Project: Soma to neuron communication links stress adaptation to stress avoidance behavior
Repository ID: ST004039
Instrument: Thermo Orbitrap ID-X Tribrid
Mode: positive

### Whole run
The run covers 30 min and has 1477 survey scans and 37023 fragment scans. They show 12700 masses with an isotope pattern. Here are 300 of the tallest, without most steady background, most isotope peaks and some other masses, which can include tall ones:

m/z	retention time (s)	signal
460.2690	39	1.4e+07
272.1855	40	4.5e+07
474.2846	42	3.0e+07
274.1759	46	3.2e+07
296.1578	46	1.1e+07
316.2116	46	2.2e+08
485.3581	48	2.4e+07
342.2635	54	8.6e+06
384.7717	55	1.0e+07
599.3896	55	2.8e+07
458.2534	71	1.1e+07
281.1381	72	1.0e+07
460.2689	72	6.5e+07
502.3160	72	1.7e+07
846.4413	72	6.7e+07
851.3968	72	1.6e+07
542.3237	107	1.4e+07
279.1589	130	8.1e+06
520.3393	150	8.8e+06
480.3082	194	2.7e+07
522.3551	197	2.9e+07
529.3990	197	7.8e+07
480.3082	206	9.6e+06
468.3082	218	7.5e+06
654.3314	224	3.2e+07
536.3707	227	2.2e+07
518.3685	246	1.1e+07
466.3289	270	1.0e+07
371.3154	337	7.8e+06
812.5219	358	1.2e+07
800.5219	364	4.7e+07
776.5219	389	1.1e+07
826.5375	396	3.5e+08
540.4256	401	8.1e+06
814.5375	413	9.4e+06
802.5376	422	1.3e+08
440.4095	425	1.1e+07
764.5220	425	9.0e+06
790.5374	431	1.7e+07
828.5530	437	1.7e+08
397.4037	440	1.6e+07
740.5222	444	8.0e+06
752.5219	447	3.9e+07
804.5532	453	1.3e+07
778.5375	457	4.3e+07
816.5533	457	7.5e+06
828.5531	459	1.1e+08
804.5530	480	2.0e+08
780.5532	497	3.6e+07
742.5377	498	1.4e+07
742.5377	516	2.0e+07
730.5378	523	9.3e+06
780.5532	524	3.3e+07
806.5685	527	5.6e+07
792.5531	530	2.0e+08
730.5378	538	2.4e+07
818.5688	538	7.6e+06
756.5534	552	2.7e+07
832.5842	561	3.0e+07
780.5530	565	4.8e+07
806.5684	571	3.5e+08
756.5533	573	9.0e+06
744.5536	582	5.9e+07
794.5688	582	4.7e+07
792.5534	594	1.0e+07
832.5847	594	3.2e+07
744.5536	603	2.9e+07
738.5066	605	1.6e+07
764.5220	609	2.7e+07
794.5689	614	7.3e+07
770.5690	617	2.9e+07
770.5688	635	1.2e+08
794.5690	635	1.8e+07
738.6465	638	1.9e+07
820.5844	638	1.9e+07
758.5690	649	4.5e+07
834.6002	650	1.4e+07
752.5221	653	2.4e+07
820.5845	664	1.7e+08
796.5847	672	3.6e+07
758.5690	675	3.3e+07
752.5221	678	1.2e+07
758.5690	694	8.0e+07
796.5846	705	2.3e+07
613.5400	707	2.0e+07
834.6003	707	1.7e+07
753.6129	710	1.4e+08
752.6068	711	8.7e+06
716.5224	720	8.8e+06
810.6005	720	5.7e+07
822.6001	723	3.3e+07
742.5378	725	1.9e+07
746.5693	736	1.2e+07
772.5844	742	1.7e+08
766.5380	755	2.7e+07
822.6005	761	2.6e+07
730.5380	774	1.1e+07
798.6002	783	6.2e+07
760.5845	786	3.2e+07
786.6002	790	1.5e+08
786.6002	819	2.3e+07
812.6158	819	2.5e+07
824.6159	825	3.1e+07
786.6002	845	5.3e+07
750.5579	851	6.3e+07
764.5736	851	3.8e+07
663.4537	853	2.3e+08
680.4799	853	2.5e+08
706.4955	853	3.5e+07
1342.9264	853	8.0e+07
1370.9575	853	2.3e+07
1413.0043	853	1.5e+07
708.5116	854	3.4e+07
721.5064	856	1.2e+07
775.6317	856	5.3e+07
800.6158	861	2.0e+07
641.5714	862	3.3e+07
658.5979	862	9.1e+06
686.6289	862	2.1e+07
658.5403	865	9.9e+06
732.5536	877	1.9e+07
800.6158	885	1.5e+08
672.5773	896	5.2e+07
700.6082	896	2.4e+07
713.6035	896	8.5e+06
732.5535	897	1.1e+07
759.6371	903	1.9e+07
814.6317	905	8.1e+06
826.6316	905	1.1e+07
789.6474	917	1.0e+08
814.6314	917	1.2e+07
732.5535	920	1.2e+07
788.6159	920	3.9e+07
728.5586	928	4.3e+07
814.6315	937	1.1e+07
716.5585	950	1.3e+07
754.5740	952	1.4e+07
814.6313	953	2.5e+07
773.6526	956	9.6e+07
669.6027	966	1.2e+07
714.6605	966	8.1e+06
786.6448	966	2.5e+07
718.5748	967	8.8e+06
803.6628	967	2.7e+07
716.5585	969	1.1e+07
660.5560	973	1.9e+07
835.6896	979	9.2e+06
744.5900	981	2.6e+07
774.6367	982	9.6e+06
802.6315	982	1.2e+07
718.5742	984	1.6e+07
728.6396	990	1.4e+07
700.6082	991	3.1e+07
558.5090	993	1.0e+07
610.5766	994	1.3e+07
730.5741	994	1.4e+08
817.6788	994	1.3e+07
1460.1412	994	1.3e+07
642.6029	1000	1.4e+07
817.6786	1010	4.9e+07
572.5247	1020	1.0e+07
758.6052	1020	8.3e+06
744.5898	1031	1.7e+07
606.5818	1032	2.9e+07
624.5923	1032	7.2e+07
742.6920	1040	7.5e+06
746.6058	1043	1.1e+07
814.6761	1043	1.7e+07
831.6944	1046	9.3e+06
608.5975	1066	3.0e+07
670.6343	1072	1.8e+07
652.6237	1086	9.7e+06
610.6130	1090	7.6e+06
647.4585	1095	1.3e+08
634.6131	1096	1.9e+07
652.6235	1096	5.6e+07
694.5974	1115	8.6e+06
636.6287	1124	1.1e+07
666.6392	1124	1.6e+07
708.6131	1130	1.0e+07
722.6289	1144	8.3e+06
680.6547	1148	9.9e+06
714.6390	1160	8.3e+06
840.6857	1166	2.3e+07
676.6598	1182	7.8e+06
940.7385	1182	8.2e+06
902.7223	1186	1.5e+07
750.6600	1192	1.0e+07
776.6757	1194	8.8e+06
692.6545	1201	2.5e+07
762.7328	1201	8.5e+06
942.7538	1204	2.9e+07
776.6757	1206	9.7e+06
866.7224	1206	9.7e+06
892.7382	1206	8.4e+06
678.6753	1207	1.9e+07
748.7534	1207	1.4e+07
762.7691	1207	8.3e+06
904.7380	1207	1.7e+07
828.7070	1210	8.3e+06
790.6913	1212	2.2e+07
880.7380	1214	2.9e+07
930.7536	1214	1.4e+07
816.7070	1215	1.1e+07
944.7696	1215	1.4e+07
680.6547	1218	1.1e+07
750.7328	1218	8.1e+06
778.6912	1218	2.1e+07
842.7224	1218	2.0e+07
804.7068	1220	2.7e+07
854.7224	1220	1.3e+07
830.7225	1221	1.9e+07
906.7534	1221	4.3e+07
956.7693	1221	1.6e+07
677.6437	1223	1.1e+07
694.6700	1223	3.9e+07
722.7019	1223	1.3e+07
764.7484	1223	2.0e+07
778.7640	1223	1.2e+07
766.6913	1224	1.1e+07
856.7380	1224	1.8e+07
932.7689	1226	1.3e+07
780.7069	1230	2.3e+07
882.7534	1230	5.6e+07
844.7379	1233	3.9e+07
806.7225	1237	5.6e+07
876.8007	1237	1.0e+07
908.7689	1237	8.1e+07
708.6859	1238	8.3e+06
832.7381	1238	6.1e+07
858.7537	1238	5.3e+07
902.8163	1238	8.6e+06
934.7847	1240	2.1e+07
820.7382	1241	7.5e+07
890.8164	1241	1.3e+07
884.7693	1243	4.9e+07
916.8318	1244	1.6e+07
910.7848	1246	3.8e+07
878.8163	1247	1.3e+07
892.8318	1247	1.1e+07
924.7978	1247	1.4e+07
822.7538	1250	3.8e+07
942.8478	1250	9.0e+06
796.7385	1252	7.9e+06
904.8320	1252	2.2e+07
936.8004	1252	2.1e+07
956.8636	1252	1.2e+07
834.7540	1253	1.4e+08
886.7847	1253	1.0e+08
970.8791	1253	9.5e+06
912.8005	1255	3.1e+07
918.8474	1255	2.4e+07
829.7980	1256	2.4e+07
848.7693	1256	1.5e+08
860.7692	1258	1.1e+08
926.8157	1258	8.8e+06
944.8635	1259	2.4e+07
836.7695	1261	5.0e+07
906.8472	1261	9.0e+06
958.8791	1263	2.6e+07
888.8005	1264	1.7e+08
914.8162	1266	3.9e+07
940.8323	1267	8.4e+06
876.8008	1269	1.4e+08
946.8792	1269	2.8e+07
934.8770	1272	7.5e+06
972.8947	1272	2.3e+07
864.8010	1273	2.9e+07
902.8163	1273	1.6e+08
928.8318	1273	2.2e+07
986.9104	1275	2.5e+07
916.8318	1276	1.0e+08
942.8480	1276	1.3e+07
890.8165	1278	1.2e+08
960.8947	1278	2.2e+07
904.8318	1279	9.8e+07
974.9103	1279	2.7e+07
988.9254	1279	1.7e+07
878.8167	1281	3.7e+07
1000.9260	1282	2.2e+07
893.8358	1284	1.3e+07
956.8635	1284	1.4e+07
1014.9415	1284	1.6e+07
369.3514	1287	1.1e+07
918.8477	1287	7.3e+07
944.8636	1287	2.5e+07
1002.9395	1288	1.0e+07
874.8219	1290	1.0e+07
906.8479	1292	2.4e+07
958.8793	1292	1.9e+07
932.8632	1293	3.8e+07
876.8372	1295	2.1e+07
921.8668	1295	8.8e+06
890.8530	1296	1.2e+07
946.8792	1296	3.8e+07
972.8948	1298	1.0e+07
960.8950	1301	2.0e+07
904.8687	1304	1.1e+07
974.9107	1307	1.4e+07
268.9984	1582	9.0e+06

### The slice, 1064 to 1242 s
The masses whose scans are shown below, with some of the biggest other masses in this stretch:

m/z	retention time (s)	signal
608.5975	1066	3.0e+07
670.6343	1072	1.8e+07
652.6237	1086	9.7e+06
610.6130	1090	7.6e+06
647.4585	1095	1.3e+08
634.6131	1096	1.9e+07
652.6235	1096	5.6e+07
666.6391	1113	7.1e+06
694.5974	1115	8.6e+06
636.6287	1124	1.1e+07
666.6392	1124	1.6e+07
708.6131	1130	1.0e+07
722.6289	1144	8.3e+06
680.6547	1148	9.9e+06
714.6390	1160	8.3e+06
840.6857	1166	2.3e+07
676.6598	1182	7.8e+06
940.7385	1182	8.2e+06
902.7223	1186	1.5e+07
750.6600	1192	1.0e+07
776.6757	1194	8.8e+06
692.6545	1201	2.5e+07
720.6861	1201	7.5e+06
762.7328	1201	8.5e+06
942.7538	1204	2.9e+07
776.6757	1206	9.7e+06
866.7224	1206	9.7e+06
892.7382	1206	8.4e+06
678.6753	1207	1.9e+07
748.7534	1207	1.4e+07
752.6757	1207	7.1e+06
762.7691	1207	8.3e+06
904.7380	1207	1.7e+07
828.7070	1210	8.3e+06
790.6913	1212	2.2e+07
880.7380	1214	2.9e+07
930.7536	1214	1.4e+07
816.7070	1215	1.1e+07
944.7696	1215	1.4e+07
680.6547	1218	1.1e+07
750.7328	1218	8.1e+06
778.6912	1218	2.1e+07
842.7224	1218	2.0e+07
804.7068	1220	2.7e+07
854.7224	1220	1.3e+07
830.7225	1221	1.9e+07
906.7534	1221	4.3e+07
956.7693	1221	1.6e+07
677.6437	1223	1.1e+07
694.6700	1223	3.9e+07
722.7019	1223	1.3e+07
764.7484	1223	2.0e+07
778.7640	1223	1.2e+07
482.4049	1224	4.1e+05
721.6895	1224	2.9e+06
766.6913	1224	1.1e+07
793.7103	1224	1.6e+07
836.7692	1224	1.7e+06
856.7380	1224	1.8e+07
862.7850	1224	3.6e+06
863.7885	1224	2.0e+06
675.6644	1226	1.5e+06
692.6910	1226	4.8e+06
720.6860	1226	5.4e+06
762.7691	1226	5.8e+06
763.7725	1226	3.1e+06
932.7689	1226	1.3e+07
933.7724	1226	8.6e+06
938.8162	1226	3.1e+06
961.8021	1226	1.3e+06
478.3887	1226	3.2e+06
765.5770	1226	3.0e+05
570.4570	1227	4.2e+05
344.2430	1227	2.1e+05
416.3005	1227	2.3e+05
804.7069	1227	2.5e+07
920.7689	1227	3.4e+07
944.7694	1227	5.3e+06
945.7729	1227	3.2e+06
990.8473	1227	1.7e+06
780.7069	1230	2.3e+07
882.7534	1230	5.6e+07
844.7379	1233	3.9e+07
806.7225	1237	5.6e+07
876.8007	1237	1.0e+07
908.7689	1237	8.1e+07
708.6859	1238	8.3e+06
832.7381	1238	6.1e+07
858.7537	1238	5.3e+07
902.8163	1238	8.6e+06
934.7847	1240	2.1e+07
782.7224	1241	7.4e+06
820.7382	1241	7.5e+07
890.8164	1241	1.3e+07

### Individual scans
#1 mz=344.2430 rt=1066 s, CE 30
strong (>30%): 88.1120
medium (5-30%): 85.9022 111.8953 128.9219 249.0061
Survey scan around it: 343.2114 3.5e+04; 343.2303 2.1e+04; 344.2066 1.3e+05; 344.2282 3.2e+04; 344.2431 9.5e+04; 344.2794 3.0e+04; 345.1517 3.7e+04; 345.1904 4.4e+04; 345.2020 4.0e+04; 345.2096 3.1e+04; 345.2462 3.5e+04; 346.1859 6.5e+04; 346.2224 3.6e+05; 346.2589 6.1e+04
Best ion formula, uncertain: C18H34NO5+. The spectrum may be mixed.
Peaks: 88.1120 C5H14N+

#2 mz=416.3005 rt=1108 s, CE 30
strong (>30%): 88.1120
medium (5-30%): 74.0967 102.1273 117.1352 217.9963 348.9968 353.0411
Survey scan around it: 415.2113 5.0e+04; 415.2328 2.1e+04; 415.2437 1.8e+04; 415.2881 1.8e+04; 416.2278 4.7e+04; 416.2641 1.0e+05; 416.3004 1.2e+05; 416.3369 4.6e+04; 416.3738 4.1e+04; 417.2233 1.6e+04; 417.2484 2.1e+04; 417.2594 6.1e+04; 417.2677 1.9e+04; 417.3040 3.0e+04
Best ion formula, uncertain: C22H42NO6+. This scan alone may not settle the call. The spectrum may be mixed.
Peaks: 102.1273 C6H16N+ | 88.1120 C5H14N+ | 74.0967 C4H12N+

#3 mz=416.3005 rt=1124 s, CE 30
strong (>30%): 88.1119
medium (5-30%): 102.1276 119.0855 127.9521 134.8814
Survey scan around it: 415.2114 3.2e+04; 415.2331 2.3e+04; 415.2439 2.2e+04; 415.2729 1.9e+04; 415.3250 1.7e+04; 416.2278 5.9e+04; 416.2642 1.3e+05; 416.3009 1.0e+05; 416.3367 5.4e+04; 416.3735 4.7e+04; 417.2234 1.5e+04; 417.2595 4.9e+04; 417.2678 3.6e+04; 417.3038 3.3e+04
Best ion formula, uncertain: C22H42NO6+. This scan alone may not settle the call. The spectrum may be mixed.
Peaks: 119.0855 C9H11+ | 102.1276 C6H16N+ | 88.1119 C5H14N+

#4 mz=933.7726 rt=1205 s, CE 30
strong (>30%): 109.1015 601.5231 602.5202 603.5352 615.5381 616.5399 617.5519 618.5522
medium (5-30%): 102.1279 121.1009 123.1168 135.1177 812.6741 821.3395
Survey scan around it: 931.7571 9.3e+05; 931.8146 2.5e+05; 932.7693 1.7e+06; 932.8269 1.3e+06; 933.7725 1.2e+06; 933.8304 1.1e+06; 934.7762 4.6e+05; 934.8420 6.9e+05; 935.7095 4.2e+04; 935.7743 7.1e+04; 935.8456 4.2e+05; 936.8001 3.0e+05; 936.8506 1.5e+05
Best ion formula, uncertain: C60H102NO6+. What was isolated is the M+1 isotope of that ion.

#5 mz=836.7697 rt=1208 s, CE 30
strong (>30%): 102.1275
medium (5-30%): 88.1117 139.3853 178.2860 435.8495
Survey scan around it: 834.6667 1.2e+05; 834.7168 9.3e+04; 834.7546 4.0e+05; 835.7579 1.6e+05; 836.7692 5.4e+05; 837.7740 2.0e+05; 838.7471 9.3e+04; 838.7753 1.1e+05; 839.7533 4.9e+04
Best ion formula, uncertain: C52H102NO6+.

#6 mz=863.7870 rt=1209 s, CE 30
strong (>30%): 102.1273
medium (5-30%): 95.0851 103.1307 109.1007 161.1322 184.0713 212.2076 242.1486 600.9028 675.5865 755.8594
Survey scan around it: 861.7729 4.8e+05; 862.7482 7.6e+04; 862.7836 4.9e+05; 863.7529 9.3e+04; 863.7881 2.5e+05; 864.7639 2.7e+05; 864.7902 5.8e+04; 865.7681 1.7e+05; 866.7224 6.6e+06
Composition C54H104NO6+; not identified further. What was isolated is the M+1 isotope of that ion.

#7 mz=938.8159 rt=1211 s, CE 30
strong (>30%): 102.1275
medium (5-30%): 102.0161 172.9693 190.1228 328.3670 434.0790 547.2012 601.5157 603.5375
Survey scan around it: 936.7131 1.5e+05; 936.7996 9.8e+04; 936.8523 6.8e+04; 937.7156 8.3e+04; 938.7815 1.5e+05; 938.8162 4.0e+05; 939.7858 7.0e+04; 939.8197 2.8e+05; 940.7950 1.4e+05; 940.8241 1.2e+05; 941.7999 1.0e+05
Best ion formula, uncertain: C60H108NO6+. This scan alone may not settle the call.
Peaks: 603.5375 C42H69NO+• | 190.1228 C12H16NO+

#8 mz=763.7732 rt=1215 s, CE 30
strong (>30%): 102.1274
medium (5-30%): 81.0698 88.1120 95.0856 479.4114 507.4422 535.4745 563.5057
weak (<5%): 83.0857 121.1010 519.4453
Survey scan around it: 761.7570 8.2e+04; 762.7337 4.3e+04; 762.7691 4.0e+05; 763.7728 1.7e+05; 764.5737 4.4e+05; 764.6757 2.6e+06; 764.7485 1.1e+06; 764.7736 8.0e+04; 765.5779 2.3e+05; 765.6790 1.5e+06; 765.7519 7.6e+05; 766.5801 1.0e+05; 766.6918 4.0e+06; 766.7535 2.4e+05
Best ion formula, uncertain: C50H100NO3+. What was isolated is the M+1 isotope of that ion.

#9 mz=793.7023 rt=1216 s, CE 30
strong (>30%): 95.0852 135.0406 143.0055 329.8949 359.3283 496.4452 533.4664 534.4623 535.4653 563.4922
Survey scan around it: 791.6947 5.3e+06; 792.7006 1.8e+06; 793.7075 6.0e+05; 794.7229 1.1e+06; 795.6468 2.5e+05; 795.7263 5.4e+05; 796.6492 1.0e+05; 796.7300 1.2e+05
Best ion formula, uncertain: C48H93N2O6+. This ion alone may not settle the call.

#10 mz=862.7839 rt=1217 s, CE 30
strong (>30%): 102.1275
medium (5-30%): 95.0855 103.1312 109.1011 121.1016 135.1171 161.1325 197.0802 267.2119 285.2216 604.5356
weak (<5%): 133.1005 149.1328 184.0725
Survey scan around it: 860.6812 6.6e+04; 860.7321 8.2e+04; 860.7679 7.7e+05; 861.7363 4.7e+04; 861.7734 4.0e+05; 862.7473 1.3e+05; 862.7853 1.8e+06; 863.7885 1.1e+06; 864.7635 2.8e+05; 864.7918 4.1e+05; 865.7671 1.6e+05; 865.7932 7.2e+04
Composition C54H104NO6+; not identified further. This scan alone may not settle the call.
Peaks: 285.2216 C20H29O+ | 197.0802 C10H13O4+ | 161.1325 C12H17+ | 149.1328 C11H17+ | 135.1171 C10H15+ | 133.1005 C10H13+ | 121.1016 C9H13+ | 109.1011 C8H13+ | 95.0855 C7H11+

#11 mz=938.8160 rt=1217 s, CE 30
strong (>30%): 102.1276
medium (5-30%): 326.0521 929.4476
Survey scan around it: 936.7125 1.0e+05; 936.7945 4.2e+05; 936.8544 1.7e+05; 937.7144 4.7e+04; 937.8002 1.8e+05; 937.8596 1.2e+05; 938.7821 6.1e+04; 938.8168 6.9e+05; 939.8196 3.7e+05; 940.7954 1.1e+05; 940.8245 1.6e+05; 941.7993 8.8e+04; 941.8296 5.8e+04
Best ion formula, uncertain: C60H108NO6+.

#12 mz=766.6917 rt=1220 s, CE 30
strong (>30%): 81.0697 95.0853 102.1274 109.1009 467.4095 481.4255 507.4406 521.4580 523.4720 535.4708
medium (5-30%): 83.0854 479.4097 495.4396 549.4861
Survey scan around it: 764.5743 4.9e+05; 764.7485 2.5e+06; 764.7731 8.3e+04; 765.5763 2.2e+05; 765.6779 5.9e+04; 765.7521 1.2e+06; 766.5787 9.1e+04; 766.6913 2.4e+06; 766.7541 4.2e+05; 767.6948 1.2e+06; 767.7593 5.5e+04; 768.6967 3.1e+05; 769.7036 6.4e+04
Composition C47H92NO6+; not identified further.
Peaks: 549.4861 C35H65O4+ | 535.4708 C34H63O4+ | 523.4720 C33H63O4+ | 507.4406 C32H59O4+ | 495.4396 C31H59O4+ | 481.4255 C30H57O4+ | 479.4097 C30H55O4+ | 467.4095 C29H55O4+ | 109.1009 C8H13+ | 95.0853 C7H11+ | 83.0854 C6H11+ | 81.0697 C6H9+

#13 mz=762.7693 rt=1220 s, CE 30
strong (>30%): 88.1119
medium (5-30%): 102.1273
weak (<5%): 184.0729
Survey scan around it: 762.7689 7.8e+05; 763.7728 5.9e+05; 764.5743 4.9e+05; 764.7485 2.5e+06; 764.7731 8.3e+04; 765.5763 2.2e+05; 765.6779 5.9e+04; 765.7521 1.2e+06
Best ion formula, uncertain: C50H100NO3+. This scan alone may not settle the call.
Peaks: 102.1273 C6H16N+ | 88.1119 C5H14N+

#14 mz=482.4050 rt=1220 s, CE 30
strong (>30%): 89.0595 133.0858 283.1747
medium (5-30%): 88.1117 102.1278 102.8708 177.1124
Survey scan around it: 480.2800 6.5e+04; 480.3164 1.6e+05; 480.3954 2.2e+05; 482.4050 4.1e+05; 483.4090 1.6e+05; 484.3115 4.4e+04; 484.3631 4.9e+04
C25H56NO7+; most likely C25H52O7 as [M+NH4]+. No structure assigned. Likely class: Organooxygen compounds.
Ranked candidates for C25H52O7 [M+NH4]+: CCCCCCCCCCCCCOCCOCCOCCOCCOCCOCCO, p=0.28 | CCCCCCCCCCCC(C)OCCOCCOCCOCCOCCOCCO (in silico), p=0.06 | not listed, p=0.66
Peaks: 283.1747 C12H27O7+

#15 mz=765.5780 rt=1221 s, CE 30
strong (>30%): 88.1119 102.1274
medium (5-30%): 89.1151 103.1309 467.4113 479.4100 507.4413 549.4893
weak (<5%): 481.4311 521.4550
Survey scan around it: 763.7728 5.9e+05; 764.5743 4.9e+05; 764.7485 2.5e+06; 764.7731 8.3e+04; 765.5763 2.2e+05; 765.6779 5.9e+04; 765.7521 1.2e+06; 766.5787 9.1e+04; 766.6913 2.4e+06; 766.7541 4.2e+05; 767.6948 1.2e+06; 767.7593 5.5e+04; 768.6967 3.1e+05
Fragments with one fitting formula: 102.1274 C6H16N+, 88.1119 C5H14N+. Formula: undetermined. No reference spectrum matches. The spectrum may be mixed.

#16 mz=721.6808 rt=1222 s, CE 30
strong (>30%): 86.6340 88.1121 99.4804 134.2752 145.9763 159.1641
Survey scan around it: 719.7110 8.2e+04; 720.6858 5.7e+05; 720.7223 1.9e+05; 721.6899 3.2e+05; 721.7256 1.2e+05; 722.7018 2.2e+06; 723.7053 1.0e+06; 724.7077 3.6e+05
Best ion formula, uncertain: C45H89N2O4+. This ion alone may not settle the call. Some main peaks are unassigned, so the spectrum may be mixed.

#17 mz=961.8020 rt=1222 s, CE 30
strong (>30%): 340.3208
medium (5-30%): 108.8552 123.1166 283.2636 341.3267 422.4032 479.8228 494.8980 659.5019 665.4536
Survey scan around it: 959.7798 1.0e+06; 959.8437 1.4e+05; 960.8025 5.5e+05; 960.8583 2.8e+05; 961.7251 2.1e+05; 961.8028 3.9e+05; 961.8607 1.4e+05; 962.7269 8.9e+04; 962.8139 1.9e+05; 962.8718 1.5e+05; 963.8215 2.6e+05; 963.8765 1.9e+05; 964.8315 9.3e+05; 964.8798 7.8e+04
Composition C62H106NO6+; not identified further. Likely class: Glycerolipids. What was isolated is the M+1 isotope of that ion.

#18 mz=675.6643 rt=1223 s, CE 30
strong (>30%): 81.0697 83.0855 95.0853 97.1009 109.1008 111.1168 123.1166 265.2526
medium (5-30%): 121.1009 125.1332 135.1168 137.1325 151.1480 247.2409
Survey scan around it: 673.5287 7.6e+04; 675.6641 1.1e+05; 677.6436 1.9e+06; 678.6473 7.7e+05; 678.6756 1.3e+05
Best ion formula, uncertain: C45H87O3+. This ion alone may not settle the call.
Peaks: 265.2526 C18H33O+ | 247.2409 C18H31+ | 151.1480 C11H19+ | 137.1325 C10H17+ | 135.1168 C10H15+ | 125.1332 C9H17+ | 123.1166 C9H15+ | 121.1009 C9H13+ | 111.1168 C8H15+ | 109.1008 C8H13+ | 97.1009 C7H13+ | 95.0853 C7H11+ | 83.0855 C6H11+ | 81.0697 C6H9+

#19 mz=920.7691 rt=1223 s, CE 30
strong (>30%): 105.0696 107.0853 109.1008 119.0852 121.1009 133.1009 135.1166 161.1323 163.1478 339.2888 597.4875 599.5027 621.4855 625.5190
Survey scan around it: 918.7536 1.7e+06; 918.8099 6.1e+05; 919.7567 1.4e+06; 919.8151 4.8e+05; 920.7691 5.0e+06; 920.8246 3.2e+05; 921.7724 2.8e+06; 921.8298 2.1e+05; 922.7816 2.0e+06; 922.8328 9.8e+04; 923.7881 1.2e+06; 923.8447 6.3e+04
Level 3: TG 56:8 | C59H98O6 | [M+NH4]+.
Peaks: 625.5190 C41H69O4+ | 621.4855 C41H65O4+ | 599.5027 C39H67O4+ | 597.4875 C39H65O4+ | 339.2888 C21H39O3+ | 163.1478 C12H19+ | 161.1323 C12H17+ | 135.1166 C10H15+ | 133.1009 C10H13+ | 121.1009 C9H13+ | 119.0852 C9H11+ | 109.1008 C8H13+ | 107.0853 C8H11+ | 105.0696 C8H9+

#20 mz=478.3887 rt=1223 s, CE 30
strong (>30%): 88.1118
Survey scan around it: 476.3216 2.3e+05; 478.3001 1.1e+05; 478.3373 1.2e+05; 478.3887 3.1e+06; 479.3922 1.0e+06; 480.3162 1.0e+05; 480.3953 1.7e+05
Composition C29H52NO4+; not identified further.
Peaks: 88.1118 C5H14N+

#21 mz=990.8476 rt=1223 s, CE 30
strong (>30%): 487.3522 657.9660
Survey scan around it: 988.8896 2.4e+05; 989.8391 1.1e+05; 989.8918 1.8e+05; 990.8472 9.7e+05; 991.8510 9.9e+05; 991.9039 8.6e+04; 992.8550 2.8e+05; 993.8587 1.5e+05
Best ion formula, uncertain: C64H112NO6+. This scan alone may not settle the call. Some main peaks are unassigned, so the spectrum may be mixed.

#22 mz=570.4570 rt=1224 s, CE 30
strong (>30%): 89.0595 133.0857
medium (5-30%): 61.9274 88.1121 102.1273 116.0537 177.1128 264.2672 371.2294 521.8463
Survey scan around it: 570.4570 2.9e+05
C29H64NO9+; most likely C29H60O9 as [M+NH4]+. No structure assigned. Likely class: Organooxygen compounds.
Ranked candidates for C29H60O9 [M+NH4]+: CCCCCCCCCCCC(C)OCCOCCOCCOCCOCCOCCOCCOCCO, p=0.26 | CCCCCCCCCCCCCOCCOCCOCCOCCOCCOCCOCCOCCO, p=0.14 | CCCCCCCCCCC(CC)OCCOCCOCCOCCOCCOCCOCCOCCO (in silico), p=0.04 | CCCCCCC(CCCCCC)OCCOCCOCCOCCOCCOCCOCCOCCO (in silico), p=0.03 | not listed, p=0.53
Peaks: 264.2672 C18H34N+ | 177.1128 C8H17O4+ | 133.0857 C6H13O3+ | 89.0595 C4H9O2+

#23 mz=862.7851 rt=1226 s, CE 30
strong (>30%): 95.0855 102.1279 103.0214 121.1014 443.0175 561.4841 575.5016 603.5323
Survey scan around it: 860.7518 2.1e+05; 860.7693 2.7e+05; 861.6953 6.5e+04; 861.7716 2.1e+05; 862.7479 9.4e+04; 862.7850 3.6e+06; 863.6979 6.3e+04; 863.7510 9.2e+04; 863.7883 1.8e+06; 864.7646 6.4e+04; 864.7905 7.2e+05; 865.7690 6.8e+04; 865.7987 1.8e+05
Composition C54H104NO6+; not identified further.
Peaks: 603.5323 C39H71O4+ | 575.5016 C37H67O4+ | 121.1014 C9H13+ | 95.0855 C7H11+

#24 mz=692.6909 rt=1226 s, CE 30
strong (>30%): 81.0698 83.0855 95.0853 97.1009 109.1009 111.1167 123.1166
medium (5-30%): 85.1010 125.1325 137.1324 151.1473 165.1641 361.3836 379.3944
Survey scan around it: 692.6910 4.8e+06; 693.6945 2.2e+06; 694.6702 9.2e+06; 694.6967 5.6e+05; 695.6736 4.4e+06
Best ion formula, uncertain: C45H90NO3+.
Peaks: 165.1641 C12H21+ | 151.1473 C11H19+ | 137.1324 C10H17+ | 125.1325 C9H17+ | 123.1166 C9H15+ | 111.1167 C8H15+ | 109.1009 C8H13+ | 97.1009 C7H13+ | 95.0853 C7H11+ | 85.1010 C6H13+ | 83.0855 C6H11+ | 81.0698 C6H9+

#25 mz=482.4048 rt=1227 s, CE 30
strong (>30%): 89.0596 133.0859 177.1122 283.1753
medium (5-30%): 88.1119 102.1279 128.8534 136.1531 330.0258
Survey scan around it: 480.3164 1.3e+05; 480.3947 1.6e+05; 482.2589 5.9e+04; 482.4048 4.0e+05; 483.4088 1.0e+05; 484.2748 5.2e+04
Composition C25H56NO7+; not identified further. Likely class: Organooxygen compounds.
Peaks: 283.1753 C12H27O7+

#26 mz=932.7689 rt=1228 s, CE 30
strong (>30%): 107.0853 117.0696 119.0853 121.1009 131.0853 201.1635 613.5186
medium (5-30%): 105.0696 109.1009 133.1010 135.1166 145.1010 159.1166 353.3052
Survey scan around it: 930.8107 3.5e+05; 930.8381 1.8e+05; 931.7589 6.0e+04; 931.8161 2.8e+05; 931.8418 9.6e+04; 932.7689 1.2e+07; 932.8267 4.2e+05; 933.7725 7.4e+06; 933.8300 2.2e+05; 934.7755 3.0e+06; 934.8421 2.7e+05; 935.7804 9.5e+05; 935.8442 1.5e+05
Best ion formula, uncertain: C60H102NO6+.
Peaks: 613.5186 C40H69O4+ | 353.3052 C22H41O3+ | 201.1635 C15H21+ | 159.1166 C12H15+ | 145.1010 C11H13+ | 135.1166 C10H15+ | 133.1010 C10H13+ | 131.0853 C10H11+ | 121.1009 C9H13+ | 119.0853 C9H11+ | 117.0696 C9H9+ | 109.1009 C8H13+ | 107.0853 C8H11+ | 105.0696 C8H9+

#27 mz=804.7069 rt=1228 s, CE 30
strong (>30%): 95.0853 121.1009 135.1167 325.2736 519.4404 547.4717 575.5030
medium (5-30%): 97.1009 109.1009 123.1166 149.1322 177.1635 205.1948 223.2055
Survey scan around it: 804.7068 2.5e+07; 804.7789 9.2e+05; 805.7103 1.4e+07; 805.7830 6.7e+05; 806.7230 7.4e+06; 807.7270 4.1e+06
[M+NH4]+ of TG 47:3, C50H90O6 (rule-based lipid annotation).
Peaks: 575.5030 C37H67O4+ | 547.4717 C35H63O4+ | 519.4404 C33H59O4+ | 325.2736 C20H37O3+ | 223.2055 C15H27O+ | 205.1948 C15H25+ | 177.1635 C13H21+ | 149.1322 C11H17+ | 135.1167 C10H15+ | 123.1166 C9H15+ | 121.1009 C9H13+ | 109.1009 C8H13+ | 97.1009 C7H13+ | 95.0853 C7H11+

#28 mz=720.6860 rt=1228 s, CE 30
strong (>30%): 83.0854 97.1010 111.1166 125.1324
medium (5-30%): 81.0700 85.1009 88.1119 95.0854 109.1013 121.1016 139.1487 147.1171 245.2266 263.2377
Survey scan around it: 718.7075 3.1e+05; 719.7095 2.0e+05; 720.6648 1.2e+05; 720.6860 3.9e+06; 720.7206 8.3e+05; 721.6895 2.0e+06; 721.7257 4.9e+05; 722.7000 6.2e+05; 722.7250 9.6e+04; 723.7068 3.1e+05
Composition C46H90NO4+; not identified further.
Peaks: 245.2266 C18H29+ | 147.1171 C11H15+ | 139.1487 C10H19+ | 125.1324 C9H17+ | 121.1016 C9H13+ | 111.1166 C8H15+ | 109.1013 C8H13+ | 97.1010 C7H13+ | 95.0854 C7H11+ | 85.1009 C6H13+ | 83.0854 C6H11+ | 81.0700 C6H9+

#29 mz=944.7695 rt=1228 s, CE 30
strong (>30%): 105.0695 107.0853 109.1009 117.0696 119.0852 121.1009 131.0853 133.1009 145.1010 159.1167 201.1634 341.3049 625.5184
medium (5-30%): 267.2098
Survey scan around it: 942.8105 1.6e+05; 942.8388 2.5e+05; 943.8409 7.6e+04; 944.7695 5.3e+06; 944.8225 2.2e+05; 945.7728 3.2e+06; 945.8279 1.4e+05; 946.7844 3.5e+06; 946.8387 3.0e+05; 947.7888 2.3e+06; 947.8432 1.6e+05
Level 3: TG 58:10 | C61H98O6 | [M+NH4]+.
Peaks: 625.5184 C41H69O4+ | 341.3049 C21H41O3+ | 267.2098 C20H27+ | 201.1634 C15H21+ | 159.1167 C12H15+ | 145.1010 C11H13+ | 133.1009 C10H13+ | 131.0853 C10H11+ | 121.1009 C9H13+ | 119.0852 C9H11+ | 117.0696 C9H9+ | 109.1009 C8H13+ | 107.0853 C8H11+ | 105.0695 C8H9+

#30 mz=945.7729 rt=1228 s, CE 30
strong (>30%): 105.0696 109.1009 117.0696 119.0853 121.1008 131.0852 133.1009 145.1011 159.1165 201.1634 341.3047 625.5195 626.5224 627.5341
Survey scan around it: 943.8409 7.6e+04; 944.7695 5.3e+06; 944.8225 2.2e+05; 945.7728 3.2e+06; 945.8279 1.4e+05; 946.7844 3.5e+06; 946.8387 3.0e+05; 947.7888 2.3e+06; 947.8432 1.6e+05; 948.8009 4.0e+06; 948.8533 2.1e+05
Best ion formula, uncertain: C61H102NO6+.

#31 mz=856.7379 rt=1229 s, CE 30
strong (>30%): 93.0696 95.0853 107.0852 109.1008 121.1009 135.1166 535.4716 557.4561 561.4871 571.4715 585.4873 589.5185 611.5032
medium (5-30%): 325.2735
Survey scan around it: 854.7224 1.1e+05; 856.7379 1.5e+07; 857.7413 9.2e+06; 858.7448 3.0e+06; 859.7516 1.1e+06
Lipid: TG 51:5 (C54H94O6, [M+NH4]+).
Peaks: 611.5032 C40H67O4+ | 589.5185 C38H69O4+ | 585.4873 C38H65O4+ | 571.4715 C37H63O4+ | 561.4871 C36H65O4+ | 557.4561 C36H61O4+ | 535.4716 C34H63O4+ | 325.2735 C20H37O3+ | 135.1166 C10H15+ | 121.1009 C9H13+ | 109.1008 C8H13+ | 107.0852 C8H11+ | 95.0853 C7H11+ | 93.0696 C7H9+

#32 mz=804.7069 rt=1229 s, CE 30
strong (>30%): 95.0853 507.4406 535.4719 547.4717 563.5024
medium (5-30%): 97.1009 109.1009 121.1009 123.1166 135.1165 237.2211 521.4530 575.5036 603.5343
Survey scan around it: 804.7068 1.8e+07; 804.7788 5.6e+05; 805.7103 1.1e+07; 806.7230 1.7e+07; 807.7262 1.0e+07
triacylglycerol; TG 47:3; C50H90O6; [M+NH4]+.
Peaks: 603.5343 C39H71O4+ | 575.5036 C37H67O4+ | 563.5024 C36H67O4+ | 547.4717 C35H63O4+ | 535.4719 C34H63O4+ | 507.4406 C32H59O4+ | 237.2211 C16H29O+ | 135.1165 C10H15+ | 123.1166 C9H15+ | 121.1009 C9H13+ | 109.1009 C8H13+ | 97.1009 C7H13+ | 95.0853 C7H11+

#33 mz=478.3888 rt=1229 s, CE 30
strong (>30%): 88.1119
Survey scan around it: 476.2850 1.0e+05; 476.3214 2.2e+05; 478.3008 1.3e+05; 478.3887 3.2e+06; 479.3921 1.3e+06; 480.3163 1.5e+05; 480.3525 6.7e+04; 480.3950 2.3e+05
Composition C29H52NO4+; not identified further. Likely class: Steroids and steroid derivatives.
Peaks: 88.1119 C5H14N+

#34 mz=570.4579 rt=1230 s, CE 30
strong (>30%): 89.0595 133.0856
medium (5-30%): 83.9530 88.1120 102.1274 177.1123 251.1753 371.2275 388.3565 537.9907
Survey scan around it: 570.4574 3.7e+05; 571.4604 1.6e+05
Composition C29H64NO9+; not identified further. Likely class: Organooxygen compounds.
Peaks: 371.2275 C16H35O9+ | 177.1123 C8H17O4+ | 133.0856 C6H13O3+ | 89.0595 C4H9O2+

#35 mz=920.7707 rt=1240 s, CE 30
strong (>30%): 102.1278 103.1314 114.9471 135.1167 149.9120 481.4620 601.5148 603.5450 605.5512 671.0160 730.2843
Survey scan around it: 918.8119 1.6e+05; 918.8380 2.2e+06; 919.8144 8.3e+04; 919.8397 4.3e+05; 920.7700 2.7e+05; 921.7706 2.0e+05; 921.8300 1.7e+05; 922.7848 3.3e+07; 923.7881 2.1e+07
Best ion formula, uncertain: C59H102NO6+.
Peaks: 605.5512 C42H71NO+• | 481.4620 C31H61O3+ | 135.1167 C10H15+

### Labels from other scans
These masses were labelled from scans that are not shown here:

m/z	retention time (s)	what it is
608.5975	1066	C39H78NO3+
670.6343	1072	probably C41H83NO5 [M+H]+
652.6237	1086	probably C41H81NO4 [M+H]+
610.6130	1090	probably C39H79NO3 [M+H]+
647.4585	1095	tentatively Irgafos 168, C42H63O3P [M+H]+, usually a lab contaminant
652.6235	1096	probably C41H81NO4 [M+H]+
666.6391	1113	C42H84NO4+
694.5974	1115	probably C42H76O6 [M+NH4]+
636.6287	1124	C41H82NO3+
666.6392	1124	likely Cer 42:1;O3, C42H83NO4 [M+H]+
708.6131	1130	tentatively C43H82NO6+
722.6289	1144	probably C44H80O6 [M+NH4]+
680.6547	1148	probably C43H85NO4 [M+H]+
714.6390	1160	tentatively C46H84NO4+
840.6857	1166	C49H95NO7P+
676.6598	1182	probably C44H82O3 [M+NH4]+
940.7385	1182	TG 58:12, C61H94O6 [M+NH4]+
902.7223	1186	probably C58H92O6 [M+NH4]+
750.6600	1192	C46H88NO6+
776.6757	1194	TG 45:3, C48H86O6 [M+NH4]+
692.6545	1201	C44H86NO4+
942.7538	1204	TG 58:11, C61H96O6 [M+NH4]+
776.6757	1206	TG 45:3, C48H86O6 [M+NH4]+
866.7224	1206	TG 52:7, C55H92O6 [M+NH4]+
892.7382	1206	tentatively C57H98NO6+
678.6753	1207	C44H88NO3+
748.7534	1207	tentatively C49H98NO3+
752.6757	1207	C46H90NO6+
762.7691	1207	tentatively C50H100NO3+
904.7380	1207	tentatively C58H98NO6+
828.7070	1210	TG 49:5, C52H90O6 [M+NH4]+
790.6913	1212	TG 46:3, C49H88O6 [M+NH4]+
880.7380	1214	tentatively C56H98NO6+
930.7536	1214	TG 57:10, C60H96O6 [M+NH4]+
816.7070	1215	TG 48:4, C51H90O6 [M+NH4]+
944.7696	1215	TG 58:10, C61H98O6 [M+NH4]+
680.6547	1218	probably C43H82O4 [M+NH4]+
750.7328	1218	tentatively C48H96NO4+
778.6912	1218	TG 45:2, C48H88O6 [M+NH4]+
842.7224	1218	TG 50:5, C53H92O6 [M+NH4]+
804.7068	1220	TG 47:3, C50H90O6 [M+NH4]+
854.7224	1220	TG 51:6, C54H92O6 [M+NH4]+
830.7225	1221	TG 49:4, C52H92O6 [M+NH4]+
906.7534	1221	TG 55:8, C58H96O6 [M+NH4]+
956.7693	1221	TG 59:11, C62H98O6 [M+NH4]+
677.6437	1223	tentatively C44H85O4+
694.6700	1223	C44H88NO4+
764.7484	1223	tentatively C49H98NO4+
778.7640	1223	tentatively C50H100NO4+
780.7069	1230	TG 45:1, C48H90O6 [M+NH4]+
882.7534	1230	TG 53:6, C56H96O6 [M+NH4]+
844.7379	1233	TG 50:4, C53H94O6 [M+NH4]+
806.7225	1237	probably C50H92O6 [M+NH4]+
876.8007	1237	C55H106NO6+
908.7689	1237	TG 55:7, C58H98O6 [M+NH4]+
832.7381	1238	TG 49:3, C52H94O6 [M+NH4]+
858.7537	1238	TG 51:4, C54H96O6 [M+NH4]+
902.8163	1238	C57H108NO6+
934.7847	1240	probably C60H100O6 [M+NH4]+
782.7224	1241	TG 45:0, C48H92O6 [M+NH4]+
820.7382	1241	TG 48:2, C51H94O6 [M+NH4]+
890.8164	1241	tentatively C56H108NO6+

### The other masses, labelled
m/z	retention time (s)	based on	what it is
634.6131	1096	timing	probably [M+H-H2O]+ of the molecule that gives 652.6235 (C41H81NO4)
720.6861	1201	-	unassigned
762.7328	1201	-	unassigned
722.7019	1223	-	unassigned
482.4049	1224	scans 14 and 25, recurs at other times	probably C25H52O7 [M+NH4]+ (perhaps background, or a peak's tail)
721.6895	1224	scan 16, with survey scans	probably an isotope peak of 720.6860, and not the ion that its scan alone suggests
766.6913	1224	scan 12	C47H92NO6+
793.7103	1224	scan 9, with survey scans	probably an isotope peak of 792.7068, and not the ion that its scan alone suggests
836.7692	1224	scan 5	tentatively C52H102NO6+
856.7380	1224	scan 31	TG 51:5, C54H94O6 [M+NH4]+
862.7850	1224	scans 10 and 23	probably C54H104NO6+
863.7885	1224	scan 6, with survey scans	probably an isotope peak of 862.7850
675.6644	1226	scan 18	tentatively C45H87O3+
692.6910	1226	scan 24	tentatively C45H90NO3+
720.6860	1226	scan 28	C46H90NO4+
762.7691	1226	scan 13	tentatively C50H100NO3+
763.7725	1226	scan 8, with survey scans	probably an isotope peak of 762.7691
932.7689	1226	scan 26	tentatively C60H102NO6+
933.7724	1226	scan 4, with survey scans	probably an isotope peak of 932.7689
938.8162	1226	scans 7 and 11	tentatively C60H108NO6+
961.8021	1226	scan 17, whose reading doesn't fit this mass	unassigned
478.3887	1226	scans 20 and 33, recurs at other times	C29H52NO4+ (perhaps background, or a peak's tail)
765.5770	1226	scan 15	unassigned
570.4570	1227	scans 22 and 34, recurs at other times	probably C29H60O9 [M+NH4]+ (perhaps background, or a peak's tail)
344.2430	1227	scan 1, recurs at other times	tentatively C18H34NO5+ (the spectrum may be mixed) (perhaps background, or a peak's tail)
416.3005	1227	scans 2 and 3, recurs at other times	tentatively C22H42NO6+ (the spectrum may be mixed) (perhaps background, or a peak's tail)
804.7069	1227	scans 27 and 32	TG 47:3, C50H90O6 [M+NH4]+
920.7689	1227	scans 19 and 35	TG 56:8, C59H98O6 [M+NH4]+
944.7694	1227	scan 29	TG 58:10, C61H98O6 [M+NH4]+
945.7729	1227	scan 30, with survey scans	probably an isotope peak of 944.7694
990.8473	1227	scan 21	tentatively C64H112NO6+ (the spectrum may be mixed)
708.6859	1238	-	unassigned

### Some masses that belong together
- At 1096 s, 2 masses probably come from one molecule, C41H81NO4: 652.6235 [M+H]+ and 634.6131 [M+H-H2O]+.